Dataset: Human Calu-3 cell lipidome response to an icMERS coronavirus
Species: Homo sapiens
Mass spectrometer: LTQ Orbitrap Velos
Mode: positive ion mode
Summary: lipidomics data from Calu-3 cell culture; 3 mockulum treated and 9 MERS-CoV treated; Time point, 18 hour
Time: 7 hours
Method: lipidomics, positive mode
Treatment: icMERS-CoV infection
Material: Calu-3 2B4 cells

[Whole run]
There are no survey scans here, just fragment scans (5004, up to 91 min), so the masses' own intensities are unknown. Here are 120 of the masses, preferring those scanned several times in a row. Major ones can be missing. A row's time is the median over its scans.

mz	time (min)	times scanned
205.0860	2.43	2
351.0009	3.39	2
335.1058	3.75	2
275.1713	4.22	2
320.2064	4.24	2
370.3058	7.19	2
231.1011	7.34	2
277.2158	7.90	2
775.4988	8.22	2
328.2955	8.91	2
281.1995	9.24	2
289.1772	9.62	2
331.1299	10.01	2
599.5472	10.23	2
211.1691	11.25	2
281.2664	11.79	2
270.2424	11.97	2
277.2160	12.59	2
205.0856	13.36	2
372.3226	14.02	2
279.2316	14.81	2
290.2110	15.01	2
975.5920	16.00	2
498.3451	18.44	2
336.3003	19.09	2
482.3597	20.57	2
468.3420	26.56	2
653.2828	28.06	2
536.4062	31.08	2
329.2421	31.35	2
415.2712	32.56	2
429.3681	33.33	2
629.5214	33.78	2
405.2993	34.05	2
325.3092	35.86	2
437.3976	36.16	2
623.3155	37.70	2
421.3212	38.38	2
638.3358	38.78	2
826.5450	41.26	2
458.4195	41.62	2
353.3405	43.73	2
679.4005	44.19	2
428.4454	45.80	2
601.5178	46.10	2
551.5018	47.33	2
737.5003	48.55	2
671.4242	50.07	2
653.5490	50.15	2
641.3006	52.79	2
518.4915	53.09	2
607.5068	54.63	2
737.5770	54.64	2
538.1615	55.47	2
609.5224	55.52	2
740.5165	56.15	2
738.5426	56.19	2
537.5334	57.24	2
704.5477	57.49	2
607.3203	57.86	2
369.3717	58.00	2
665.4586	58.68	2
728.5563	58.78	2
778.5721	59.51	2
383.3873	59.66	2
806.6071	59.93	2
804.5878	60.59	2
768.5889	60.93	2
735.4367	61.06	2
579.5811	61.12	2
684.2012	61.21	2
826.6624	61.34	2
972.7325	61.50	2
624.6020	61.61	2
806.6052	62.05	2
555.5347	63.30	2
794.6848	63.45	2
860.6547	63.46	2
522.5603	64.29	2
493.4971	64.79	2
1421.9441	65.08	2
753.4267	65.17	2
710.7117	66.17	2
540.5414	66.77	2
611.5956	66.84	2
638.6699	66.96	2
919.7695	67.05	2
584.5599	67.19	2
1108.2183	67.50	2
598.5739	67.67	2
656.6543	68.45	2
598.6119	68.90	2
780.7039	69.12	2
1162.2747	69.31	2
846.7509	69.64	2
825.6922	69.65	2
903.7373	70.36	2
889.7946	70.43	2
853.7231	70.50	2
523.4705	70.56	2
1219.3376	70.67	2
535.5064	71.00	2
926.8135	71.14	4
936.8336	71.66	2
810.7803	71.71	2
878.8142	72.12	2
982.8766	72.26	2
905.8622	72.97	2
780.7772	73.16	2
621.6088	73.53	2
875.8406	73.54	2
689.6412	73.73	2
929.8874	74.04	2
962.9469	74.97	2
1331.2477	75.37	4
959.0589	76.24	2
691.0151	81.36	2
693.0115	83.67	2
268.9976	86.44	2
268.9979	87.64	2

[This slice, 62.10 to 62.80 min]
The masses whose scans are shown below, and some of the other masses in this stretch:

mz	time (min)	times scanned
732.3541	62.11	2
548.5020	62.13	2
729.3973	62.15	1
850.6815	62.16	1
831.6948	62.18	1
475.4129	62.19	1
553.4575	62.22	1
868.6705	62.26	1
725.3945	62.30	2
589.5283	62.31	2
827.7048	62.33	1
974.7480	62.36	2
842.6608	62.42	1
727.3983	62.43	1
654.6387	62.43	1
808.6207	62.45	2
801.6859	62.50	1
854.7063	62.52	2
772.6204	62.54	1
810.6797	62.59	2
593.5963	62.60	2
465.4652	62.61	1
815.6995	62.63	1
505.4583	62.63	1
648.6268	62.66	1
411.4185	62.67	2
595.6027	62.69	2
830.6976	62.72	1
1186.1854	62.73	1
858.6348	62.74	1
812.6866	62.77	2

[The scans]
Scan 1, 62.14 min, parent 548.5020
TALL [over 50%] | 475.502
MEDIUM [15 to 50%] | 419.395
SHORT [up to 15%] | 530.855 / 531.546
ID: The ion is C35H66NO3+. This scan alone may not settle the call. Much of the strong signal is not assigned to this ion.

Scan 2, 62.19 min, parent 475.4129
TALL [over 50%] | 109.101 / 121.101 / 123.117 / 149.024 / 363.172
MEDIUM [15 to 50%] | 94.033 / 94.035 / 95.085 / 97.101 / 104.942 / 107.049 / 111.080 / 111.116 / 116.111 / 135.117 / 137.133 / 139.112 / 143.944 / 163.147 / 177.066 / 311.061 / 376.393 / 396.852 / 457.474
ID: The ion is C31H55O3+.

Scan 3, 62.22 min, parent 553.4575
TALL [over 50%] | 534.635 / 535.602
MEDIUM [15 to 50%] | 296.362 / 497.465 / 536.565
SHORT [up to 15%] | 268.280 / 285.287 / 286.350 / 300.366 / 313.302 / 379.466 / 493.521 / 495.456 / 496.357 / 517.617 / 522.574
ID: The ion is C35H62NaO3+. Another ion of the same compound would help confirm this.

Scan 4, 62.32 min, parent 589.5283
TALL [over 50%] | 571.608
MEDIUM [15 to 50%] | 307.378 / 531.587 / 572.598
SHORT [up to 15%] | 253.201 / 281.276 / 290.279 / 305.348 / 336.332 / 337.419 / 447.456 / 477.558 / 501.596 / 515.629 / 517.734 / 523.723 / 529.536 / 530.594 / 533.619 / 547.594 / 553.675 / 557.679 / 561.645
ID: Likely inorganic or metal-containing ion.

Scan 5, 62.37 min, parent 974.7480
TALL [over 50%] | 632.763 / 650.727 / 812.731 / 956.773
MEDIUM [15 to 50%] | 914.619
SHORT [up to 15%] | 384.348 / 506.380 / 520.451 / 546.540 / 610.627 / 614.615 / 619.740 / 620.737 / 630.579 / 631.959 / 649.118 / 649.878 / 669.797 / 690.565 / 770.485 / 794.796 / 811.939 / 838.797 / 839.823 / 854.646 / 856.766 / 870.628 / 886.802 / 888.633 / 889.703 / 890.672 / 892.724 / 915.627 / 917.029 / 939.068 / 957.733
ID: Ion formula probably C54H104NO13+. This scan alone may not settle the call.

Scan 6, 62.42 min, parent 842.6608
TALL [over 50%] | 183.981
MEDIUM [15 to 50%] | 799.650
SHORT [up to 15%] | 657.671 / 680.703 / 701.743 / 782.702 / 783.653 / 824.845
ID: Ion formula probably C48H93NO8P+. This scan alone may not settle the call.

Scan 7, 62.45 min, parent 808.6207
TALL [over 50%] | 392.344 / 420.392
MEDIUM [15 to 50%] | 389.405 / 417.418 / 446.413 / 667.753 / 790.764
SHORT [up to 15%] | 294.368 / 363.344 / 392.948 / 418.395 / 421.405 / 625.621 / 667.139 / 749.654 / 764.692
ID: The ion is C47H87NO7P+. This scan alone may not settle the call.

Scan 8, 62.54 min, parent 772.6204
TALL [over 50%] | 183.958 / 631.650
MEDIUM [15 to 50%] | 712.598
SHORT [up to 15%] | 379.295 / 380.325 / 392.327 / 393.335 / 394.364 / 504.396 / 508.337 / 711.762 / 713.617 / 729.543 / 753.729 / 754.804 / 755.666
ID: Ion formula probably C44H87NO7P+.

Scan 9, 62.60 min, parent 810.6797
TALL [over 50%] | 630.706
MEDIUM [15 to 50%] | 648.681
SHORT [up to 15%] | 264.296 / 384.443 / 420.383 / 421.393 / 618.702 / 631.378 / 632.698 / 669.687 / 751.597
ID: The ion is C48H92NO8+. Class: Sphingolipids. This scan alone may not settle the call.

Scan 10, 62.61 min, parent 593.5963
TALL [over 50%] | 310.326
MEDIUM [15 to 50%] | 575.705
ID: The ion is C38H77N2O2+. This scan alone may not settle the call. Much of the strong signal is not assigned to this ion.

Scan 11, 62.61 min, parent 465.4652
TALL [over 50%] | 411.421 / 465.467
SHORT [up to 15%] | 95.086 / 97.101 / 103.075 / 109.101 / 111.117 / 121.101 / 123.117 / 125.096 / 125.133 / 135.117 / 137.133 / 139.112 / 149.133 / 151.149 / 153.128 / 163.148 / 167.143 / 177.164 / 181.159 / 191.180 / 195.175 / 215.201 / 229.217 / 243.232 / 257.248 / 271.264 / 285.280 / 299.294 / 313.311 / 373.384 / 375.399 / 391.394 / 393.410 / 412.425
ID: Ion formula probably C31H61O2+. Another ion of the same compound would help confirm this.
Peak assignments: 95.086 C7H11+ | 97.101 C7H13+ | 109.101 C8H13+ | 111.117 C8H15+ | 123.117 C9H15+ | 125.096 C8H13O+ | 125.133 C9H17+ | 135.117 C10H15+ | 137.133 C10H17+ | 139.112 C9H15O+ | 149.133 C11H17+ | 153.128 C10H17O+ | 163.148 C12H19+ | 167.143 C11H19O+ | 391.394 C27H51O+ | 393.410 C27H53O+ | 411.421 C27H55O2+ | 465.467 C31H61O2+ (precursor)

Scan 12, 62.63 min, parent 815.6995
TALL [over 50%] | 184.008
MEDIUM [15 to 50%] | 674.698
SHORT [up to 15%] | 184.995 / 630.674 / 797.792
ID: Ion formula probably C47H96N2O6P+.

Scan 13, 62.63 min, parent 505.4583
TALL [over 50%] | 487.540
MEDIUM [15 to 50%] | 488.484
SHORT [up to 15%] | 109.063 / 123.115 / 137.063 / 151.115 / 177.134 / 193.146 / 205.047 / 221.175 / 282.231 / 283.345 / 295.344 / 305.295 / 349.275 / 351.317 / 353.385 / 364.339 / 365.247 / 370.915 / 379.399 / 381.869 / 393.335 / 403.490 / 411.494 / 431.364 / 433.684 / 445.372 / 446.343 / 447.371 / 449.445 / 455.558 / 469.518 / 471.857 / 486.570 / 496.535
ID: Ion formula probably C31H62NaO3+. Another ion of the same compound would help confirm this.

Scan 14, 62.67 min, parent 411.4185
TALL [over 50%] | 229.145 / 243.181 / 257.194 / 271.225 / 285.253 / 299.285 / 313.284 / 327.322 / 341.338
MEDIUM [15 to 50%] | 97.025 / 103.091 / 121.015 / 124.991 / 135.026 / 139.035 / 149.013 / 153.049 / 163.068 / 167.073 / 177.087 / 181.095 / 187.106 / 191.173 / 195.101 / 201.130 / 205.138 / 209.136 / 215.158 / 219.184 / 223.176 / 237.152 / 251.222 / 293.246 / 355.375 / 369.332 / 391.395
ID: Ion formula probably C27H55O2+. This scan alone may not settle the call. Much of the strong signal is not assigned to this ion.

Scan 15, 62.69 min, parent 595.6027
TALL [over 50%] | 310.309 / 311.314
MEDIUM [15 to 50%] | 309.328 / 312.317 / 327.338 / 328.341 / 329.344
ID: Ion formula probably C38H77N2O2+. What was isolated is the M+2 isotope of that ion.

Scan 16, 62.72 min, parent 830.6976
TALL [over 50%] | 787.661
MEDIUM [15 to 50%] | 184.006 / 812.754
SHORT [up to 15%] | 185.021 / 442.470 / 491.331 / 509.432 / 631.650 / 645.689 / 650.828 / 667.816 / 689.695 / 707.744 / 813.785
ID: Ion formula probably C48H94NO9+. What was isolated is the M+2 isotope of that ion.

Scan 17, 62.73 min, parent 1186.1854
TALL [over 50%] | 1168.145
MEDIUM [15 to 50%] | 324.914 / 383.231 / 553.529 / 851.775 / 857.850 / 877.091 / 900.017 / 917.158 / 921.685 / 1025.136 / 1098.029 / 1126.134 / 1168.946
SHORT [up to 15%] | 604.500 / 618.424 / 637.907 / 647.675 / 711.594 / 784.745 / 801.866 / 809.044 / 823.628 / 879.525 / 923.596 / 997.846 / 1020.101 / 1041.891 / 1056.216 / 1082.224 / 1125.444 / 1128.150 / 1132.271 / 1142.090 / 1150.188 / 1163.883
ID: Ion formula probably C76H153N4O4+. Another ion of the same compound would help confirm this.

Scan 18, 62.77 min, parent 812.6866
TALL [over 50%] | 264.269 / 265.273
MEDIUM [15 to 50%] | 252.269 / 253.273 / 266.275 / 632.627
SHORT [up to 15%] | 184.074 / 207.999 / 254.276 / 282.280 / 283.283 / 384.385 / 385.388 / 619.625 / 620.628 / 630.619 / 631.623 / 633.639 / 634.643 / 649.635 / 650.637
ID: Ion formula probably C48H95NO6P+. Another ion of the same compound would help confirm this.
Peak assignments: 184.074 C5H15NO4P+ | 252.269 C17H34N+ | 264.269 C18H34N+ | 282.280 C18H36NO+

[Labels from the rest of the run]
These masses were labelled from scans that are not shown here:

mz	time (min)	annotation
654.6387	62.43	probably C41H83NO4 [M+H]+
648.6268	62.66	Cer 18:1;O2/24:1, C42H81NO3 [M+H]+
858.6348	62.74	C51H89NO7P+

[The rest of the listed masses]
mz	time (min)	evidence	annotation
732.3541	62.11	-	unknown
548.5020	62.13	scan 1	probably C35H66NO3+ (the spectrum may be mixed)
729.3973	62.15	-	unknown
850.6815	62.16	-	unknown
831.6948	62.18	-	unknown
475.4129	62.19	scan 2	probably C31H55O3+
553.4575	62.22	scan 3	probably C35H62NaO3+
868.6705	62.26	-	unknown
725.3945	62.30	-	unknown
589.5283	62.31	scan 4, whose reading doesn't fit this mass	unknown
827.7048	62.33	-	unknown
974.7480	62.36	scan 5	tentatively C54H104NO13+
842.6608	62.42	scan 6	tentatively C48H93NO8P+
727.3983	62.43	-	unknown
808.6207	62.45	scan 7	probably C47H87NO7P+
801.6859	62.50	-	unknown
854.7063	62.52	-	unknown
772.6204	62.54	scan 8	tentatively C44H87NO7P+
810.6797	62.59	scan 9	probably C48H92NO8+
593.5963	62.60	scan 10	probably C38H77N2O2+ (the spectrum may be mixed)
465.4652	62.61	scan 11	tentatively C31H61O2+
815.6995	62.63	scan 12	tentatively C47H96N2O6P+
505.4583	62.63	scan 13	tentatively C31H62NaO3+
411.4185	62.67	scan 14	tentatively C27H55O2+ (the spectrum may be mixed)
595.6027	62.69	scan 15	perhaps an isotope peak of C38H77N2O2+
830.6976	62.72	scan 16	perhaps an isotope peak of C48H94NO9+
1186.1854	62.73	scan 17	tentatively C76H153N4O4+
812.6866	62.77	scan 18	tentatively C48H95NO6P+